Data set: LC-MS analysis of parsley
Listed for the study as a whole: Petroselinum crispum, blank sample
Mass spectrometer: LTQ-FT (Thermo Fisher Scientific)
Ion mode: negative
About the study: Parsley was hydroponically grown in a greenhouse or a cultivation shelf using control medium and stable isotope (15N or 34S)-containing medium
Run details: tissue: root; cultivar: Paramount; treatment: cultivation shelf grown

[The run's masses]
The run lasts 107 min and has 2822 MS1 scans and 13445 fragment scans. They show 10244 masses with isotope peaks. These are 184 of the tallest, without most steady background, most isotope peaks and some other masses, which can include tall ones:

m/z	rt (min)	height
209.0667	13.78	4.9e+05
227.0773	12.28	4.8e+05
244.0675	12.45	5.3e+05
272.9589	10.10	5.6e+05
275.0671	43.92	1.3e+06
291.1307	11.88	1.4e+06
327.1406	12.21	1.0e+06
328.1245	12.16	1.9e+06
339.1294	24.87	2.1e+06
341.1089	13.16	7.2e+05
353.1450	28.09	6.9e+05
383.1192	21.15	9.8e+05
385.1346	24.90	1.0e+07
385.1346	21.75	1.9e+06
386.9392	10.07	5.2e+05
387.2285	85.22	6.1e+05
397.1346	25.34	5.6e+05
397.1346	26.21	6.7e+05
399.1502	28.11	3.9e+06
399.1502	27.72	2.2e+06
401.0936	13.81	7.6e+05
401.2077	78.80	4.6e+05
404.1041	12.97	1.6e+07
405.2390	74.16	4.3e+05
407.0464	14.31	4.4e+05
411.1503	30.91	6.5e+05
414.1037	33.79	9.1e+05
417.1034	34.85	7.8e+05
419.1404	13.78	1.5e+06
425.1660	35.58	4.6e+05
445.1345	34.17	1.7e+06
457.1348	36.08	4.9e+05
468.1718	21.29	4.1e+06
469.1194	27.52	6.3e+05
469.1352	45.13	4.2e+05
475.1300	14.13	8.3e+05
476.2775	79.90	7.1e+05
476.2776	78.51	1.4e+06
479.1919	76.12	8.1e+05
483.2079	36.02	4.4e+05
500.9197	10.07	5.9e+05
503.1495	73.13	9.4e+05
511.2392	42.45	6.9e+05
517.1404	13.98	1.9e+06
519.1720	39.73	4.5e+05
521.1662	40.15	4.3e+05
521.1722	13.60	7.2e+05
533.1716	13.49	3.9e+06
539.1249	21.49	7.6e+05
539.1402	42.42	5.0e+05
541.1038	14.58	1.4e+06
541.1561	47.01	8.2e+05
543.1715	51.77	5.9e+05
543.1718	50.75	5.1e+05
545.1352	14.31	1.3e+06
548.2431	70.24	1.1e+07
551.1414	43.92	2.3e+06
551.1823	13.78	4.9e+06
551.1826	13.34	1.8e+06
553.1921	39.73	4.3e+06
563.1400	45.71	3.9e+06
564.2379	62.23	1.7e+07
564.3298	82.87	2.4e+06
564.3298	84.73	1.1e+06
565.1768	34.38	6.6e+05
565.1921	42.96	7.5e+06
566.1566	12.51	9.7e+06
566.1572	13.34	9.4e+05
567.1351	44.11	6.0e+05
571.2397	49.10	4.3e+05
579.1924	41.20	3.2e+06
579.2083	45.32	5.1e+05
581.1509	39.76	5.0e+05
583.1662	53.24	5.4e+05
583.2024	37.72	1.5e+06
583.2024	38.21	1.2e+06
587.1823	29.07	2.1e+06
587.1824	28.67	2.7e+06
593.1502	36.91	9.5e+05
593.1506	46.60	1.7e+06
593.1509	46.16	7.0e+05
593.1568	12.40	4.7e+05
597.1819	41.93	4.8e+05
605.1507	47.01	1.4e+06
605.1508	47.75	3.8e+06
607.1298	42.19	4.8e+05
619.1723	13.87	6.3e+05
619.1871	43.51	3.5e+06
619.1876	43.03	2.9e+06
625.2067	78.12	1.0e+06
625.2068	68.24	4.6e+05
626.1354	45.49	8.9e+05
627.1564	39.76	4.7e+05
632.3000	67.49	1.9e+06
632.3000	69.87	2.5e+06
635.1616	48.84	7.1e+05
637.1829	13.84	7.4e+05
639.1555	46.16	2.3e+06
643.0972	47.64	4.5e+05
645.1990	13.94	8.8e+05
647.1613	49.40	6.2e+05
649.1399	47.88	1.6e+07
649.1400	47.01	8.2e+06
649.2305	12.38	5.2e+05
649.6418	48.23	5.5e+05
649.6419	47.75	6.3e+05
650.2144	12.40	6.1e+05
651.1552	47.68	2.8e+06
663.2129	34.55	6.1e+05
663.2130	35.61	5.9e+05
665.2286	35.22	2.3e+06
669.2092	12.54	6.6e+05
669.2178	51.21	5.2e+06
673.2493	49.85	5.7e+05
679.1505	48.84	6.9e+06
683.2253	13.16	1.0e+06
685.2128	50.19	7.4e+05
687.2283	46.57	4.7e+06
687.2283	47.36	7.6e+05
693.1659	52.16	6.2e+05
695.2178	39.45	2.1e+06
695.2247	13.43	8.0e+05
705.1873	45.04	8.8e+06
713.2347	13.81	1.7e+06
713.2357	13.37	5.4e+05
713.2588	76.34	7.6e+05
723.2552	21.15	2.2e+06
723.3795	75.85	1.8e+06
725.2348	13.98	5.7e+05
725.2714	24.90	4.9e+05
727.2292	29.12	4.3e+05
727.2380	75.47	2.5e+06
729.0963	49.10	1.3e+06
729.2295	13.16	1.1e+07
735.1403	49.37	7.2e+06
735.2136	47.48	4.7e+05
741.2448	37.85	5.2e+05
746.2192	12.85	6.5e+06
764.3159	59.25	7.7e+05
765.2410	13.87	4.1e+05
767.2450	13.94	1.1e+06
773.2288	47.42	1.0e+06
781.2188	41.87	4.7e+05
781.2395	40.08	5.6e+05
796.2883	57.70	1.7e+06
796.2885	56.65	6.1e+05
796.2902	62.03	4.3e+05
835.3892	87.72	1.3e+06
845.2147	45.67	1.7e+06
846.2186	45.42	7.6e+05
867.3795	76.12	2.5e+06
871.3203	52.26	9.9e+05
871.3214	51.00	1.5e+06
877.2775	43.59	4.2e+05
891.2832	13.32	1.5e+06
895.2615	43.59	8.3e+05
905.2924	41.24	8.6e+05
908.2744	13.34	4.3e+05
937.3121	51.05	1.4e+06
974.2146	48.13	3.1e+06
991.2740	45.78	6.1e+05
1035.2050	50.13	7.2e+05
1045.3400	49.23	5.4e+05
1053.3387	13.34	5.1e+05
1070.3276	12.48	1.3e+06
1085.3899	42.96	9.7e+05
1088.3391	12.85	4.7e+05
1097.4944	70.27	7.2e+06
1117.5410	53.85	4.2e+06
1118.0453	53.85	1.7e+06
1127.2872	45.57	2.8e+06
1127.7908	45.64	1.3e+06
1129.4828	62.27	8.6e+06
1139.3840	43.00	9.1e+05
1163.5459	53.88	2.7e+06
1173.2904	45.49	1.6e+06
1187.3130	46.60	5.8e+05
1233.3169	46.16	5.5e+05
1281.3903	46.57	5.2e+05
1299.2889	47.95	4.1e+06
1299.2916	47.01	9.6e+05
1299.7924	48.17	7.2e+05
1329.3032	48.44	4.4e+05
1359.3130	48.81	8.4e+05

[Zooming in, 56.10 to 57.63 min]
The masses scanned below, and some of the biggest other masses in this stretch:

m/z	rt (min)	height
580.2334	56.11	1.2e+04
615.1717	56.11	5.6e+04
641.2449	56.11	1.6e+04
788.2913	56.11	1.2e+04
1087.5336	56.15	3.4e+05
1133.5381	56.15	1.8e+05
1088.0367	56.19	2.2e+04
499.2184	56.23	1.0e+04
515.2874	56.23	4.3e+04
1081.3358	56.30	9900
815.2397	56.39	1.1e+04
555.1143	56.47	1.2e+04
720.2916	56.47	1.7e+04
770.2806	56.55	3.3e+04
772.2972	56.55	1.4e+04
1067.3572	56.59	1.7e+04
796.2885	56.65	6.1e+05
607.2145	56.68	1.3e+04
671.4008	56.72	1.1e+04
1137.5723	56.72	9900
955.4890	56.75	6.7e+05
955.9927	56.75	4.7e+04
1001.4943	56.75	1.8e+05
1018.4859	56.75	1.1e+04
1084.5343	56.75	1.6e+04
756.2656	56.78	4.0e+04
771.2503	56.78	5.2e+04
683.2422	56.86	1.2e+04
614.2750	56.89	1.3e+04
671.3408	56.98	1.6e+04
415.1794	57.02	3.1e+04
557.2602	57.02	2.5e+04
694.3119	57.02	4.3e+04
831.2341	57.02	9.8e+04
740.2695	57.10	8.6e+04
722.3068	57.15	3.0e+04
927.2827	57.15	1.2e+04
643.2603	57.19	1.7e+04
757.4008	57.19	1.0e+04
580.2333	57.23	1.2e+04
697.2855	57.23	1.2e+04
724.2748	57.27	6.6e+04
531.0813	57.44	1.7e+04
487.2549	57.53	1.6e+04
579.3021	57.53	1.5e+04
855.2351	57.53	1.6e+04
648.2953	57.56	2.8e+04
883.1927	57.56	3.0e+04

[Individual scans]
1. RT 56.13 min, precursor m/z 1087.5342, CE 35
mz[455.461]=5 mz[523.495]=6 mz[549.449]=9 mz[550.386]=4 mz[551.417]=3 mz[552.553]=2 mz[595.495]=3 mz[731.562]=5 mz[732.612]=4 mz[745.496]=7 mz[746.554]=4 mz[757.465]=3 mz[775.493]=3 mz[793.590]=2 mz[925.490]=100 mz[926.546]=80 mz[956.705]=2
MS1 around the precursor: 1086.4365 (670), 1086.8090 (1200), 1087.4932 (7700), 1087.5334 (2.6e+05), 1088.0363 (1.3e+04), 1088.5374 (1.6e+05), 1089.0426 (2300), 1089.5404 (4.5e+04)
Tentative composition C53H83O23-.

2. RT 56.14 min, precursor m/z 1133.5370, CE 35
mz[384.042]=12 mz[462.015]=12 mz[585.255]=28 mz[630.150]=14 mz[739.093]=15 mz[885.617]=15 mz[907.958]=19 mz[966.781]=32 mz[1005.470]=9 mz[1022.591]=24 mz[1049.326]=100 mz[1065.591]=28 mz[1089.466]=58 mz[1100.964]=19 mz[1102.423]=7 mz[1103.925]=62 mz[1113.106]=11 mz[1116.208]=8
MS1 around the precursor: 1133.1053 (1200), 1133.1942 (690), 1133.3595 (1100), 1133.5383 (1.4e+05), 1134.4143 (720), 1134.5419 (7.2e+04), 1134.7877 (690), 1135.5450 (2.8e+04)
Tentative composition C54H85O25-. A better scan would help confirm this. Some main peaks are unassigned, so the spectrum may be mixed.

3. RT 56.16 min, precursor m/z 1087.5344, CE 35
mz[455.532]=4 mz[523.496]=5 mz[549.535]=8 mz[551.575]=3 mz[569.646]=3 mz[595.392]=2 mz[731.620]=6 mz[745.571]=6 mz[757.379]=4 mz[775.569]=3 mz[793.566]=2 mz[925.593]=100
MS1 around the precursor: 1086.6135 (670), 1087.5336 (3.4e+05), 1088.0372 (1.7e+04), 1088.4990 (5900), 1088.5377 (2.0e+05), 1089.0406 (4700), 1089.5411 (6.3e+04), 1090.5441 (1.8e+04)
Tentative composition C53H83O23-. Another ion of the same compound would help confirm this. Some main peaks are unassigned, so the spectrum may be mixed.

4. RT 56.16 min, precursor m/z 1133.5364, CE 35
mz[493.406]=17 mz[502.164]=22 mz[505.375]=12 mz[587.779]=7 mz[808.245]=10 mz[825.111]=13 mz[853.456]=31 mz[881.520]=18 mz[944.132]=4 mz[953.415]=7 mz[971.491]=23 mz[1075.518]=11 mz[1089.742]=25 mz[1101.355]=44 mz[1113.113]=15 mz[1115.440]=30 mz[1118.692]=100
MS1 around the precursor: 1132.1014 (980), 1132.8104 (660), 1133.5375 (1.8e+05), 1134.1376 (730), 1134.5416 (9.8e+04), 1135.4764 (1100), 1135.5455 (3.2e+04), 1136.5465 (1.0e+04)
Tentative composition C54H85O25-. A better scan would help confirm this. Some main peaks are unassigned, so the spectrum may be mixed.

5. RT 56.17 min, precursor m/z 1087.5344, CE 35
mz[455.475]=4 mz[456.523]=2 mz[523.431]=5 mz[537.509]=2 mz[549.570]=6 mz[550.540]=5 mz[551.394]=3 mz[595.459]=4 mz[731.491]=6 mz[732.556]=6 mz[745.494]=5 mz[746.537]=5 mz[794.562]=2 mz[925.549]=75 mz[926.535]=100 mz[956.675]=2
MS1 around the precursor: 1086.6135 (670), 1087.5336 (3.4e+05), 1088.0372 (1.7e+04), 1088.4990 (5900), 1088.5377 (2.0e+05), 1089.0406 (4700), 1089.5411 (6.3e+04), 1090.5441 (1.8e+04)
Tentative composition C53H83O23-. Another ion of the same compound would help confirm this.

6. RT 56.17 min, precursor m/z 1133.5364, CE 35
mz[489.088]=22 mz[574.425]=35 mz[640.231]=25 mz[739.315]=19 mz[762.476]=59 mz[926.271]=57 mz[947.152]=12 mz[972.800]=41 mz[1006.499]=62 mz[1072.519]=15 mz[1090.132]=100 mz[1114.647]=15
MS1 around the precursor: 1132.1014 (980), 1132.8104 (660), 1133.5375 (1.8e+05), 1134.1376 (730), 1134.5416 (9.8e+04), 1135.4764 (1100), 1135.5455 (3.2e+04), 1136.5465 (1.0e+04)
Tentative composition C54H85O25-. A better scan would help confirm this. Some main peaks are unassigned, so the spectrum may be mixed.

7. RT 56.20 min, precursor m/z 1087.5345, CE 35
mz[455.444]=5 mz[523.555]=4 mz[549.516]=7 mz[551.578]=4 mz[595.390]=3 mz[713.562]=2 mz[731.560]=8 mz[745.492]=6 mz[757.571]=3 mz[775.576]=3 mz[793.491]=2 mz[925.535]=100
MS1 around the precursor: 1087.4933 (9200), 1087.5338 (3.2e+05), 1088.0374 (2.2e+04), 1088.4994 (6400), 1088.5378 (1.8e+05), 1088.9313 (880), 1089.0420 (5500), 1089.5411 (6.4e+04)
Tentative composition C53H83O23-. Another ion of the same compound would help confirm this. Estimated probability 0.70.
Annotated peaks: m/z 731.560 C48H75O5-

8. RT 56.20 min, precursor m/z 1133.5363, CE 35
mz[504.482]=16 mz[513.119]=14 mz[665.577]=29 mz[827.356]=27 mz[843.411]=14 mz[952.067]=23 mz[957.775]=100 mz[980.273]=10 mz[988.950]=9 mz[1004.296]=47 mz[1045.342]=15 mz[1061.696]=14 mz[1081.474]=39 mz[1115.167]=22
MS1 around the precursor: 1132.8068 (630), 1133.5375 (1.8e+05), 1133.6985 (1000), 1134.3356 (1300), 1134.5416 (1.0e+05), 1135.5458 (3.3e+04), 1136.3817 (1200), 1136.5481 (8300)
Tentative composition C54H85O25-. A better scan would help confirm this. Some main peaks are unassigned, so the spectrum may be mixed.

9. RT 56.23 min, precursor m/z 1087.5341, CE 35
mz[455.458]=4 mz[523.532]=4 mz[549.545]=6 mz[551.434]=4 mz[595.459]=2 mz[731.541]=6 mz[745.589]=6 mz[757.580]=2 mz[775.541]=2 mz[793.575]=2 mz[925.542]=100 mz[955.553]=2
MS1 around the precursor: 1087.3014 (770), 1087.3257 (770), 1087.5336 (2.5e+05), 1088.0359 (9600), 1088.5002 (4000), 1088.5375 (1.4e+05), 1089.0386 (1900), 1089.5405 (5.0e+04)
Tentative composition C53H83O23-. Another ion of the same compound would help confirm this.

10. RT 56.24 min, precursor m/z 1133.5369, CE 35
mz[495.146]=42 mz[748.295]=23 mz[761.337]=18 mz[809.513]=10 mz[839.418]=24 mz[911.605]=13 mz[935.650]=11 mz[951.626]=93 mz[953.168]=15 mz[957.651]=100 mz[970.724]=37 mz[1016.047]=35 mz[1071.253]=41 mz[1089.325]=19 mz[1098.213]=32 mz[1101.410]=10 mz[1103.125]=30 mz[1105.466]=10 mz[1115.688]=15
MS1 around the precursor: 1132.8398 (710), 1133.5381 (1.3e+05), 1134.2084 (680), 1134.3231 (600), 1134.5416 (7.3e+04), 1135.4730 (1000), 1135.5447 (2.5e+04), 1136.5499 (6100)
Tentative composition C54H85O25-. A better scan would help confirm this. Some main peaks are unassigned, so the spectrum may be mixed.

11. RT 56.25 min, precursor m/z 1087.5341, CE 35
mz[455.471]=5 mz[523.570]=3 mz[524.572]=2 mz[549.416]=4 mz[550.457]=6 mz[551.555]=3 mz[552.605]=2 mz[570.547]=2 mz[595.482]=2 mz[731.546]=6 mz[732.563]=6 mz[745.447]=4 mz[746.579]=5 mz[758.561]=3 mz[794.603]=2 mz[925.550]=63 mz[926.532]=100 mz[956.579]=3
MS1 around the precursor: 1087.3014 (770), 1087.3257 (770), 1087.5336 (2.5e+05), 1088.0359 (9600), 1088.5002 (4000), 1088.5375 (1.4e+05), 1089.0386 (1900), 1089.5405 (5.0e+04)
Tentative composition C53H83O23-. Another ion of the same compound would help confirm this.

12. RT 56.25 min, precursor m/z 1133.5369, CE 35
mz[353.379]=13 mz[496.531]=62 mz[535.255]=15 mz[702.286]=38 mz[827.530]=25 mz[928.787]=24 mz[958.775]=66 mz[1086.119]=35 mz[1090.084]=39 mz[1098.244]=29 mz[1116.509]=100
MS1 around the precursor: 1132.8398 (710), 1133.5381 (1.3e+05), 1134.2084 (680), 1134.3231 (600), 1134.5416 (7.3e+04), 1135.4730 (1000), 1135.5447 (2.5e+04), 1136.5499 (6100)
Tentative composition C54H85O25-. A better scan would help confirm this. Some main peaks are unassigned, so the spectrum may be mixed.

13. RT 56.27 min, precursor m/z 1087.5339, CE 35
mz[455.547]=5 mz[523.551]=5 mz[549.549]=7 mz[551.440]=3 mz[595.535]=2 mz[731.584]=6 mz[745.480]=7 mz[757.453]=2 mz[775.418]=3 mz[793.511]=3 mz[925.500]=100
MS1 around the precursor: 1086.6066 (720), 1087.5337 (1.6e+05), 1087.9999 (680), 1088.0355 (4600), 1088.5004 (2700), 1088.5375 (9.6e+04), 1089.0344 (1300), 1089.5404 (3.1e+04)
Tentative composition C53H83O23-. Estimated probability 0.70.
Chance of each structure for C53H84O23 [M-H]-: Stipuleanoside r2, CC1(C)CCC2(C(=O)OC3OC(CO)C(O)C(O)C3O)CCC3(C)C(=CCC4C5(C)CCC(OC6OC(C(=O)O)C(OC7OC(CO)C(O)C7O)C(OC7OC(CO)C(O)C(O)C7O)C6O)C(C)(C)C5CCC43C)C2C1 (14%); Kalopanax-Saponin F, CC1(C)CCC2(C(=O)OC3OC(CO)C(O)C(O)C3O)CCC3(C)C(=CCC4C5(C)CCC(OC6OC(C(=O)O)C(O)C(OC7OC(CO)C(O)C(O)C7O)C6OC6OCC(O)C(O)C6O)C(C)(C)C5CCC43C)C2C1 (9%); Tarasaponin IV, CC1(C)CCC2(C(=O)OC3OC(CO)C(O)C(O)C3O)CCC3(C)C(=CCC4C5(C)CCC(OC6OC(C(=O)O)C(OC7OC(CO)C(O)C7O)C(O)C6OC6OC(CO)C(O)C(O)C6O)C(C)(C)C5CCC43C)C2C1 (6%); Araloside C, CC1(C)CCC2(C(=O)OC3OC(CO)C(O)C(O)C3O)CCC3(C)C(=CCC4C5(C)CCC(OC6OC(C(=O)O)C(OC7OCC(O)C(OC8OC(CO)C(O)C(O)C8O)C7O)C(O)C6O)C(C)(C)C5CCC43C)C2C1 (5%); gordonoside M, CC1OC(OC2C(OC3C(O)C(OC4CCC5(C)C(CCC6(C)C5CC=C5C7CC(C)(C)CCC7(C(=O)OC7OC(CO)C(O)C(O)C7O)C(O)CC56C)C4(C)C)OC(C(=O)O)C3O)OCC(O)C2O)C(O)C(O)C1O (4%); something else (62%)
Annotated peaks: m/z 925.500 C44H77O20-; m/z 731.584 C45H79O7-

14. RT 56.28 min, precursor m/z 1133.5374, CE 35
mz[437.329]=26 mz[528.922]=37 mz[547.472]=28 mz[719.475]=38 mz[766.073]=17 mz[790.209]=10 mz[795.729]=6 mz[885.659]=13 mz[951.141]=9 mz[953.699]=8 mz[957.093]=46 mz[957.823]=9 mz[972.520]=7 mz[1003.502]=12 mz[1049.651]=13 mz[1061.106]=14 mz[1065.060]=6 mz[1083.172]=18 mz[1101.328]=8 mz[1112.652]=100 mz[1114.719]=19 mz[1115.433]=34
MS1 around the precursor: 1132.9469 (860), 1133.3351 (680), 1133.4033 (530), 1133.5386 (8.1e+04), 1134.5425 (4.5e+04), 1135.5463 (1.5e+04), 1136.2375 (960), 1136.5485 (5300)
Tentative composition C54H85O25-. A better scan would help confirm this. Some main peaks are unassigned, so the spectrum may be mixed.

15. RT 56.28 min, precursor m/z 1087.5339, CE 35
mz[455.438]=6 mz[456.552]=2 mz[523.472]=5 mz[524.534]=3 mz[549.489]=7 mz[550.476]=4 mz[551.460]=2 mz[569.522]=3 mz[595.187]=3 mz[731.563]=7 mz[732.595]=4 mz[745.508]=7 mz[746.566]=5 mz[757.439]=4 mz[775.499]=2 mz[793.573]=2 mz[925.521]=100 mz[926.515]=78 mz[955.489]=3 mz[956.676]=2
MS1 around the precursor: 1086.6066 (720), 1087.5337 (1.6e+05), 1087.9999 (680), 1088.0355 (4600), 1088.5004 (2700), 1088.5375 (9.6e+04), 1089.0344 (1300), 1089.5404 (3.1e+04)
Tentative composition C53H83O23-. Another ion of the same compound would help confirm this.

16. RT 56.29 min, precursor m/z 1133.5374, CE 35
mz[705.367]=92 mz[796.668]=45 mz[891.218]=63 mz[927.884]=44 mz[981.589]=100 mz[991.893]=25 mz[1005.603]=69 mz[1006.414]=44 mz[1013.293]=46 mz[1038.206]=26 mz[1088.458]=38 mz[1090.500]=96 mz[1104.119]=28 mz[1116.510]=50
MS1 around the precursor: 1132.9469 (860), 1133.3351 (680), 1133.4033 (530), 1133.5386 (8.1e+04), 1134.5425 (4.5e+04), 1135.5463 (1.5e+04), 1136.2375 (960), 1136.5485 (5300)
Tentative composition C54H85O25-. A better scan would help confirm this. Some main peaks are unassigned, so the spectrum may be mixed.

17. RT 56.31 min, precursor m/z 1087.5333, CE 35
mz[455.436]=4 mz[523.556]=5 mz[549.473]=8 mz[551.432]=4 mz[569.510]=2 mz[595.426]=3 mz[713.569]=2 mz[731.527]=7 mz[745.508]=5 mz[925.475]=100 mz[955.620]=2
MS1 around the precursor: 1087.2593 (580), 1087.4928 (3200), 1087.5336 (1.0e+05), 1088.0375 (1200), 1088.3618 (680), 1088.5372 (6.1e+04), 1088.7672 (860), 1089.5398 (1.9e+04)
Tentative composition C53H83O23-.

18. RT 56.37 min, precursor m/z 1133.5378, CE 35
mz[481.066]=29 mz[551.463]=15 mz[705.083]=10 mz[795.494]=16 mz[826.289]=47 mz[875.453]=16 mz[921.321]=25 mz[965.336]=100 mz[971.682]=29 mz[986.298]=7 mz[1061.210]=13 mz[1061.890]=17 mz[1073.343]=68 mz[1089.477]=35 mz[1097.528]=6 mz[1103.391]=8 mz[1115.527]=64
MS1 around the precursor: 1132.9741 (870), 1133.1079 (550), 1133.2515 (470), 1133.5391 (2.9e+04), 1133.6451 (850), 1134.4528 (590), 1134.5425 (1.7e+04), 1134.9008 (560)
Tentative composition C54H85O25-. Some main peaks are unassigned, so the spectrum may be mixed.

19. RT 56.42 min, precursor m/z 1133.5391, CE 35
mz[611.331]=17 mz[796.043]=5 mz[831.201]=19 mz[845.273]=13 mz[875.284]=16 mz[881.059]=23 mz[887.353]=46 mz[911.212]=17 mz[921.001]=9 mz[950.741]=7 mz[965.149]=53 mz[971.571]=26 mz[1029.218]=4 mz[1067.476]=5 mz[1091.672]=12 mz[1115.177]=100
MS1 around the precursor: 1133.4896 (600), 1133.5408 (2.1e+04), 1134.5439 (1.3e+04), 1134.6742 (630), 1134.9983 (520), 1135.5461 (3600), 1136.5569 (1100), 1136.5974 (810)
Tentative composition C54H85O25-. Some main peaks are unassigned, so the spectrum may be mixed.

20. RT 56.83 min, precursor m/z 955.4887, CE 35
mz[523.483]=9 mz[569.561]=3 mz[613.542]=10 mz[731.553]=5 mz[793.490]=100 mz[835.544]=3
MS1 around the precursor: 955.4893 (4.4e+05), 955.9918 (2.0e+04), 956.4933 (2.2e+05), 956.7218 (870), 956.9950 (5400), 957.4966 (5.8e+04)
Tentative composition C48H75O19-. Another ion of the same compound would help confirm this. Estimated probability 0.71.

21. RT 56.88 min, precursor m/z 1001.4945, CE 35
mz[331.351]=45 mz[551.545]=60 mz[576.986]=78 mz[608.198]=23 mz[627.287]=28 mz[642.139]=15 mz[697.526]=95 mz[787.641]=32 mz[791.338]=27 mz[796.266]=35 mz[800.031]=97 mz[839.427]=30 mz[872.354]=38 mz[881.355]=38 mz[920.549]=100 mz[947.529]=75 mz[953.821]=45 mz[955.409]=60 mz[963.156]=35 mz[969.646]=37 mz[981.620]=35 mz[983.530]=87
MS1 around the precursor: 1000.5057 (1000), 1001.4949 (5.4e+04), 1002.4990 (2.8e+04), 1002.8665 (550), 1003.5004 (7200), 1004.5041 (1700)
Comes out with scan 20, and together they fit one molecule, C48H76O19, as [M-H]- there and [M+HCOO]- here. That would make the ion C49H77O21-.

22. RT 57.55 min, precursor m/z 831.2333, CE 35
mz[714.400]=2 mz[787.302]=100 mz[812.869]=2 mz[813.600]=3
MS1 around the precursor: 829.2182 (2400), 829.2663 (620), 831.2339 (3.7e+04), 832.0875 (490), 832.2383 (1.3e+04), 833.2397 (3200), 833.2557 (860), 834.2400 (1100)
Tentative composition C39H43O20-. A better scan would help confirm this. Some main peaks are unassigned, so the spectrum may be mixed.

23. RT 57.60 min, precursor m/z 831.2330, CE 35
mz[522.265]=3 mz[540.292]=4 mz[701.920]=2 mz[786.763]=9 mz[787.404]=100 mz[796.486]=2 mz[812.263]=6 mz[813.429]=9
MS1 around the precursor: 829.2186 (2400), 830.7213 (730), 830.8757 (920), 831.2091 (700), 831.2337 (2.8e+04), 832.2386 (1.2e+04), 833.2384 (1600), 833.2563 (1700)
Tentative composition C39H43O20-. A better scan would help confirm this. Some main peaks are unassigned, so the spectrum may be mixed.

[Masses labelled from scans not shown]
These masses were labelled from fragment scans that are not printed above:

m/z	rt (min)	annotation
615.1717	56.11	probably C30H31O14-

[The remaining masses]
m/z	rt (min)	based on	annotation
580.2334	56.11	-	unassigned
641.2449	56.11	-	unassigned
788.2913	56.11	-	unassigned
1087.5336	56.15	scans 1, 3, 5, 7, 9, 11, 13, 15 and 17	tentatively C53H83O23-
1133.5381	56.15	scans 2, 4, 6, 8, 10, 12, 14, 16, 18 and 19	tentatively C54H85O25- (the spectrum may be mixed)
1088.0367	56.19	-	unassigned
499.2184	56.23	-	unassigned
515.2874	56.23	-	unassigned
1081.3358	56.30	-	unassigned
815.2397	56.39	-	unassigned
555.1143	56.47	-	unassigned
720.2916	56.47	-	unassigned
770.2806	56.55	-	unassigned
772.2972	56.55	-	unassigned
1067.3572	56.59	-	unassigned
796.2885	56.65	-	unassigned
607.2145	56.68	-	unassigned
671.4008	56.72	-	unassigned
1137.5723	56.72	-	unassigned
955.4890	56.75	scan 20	tentatively C48H75O19-, which with 1001.4943 and 1018.4859 fits [M-H]- of C48H76O19
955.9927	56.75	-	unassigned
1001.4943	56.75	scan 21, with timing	probably [M+HCOO]- of the molecule that gives 955.4890 (tentatively C48H76O19)
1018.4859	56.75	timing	probably [M+NO3]- of the molecule that gives 955.4890 (tentatively C48H76O19)
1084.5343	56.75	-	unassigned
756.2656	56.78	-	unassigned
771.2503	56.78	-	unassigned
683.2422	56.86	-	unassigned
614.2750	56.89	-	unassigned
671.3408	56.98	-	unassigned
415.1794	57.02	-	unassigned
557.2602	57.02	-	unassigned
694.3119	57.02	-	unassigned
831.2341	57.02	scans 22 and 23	tentatively C39H43O20- (the spectrum may be mixed)
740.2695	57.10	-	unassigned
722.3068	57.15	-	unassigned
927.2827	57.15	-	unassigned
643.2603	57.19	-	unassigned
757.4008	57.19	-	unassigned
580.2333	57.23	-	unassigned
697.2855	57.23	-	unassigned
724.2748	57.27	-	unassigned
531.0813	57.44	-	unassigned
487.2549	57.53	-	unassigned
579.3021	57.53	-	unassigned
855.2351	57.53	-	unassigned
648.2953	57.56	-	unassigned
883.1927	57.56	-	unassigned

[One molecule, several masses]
- At 56.75 min, 3 masses probably come from one molecule, C48H76O19: 955.4890 [M-H]-, 1001.4943 [M+HCOO]- and 1018.4859 [M+NO3]-.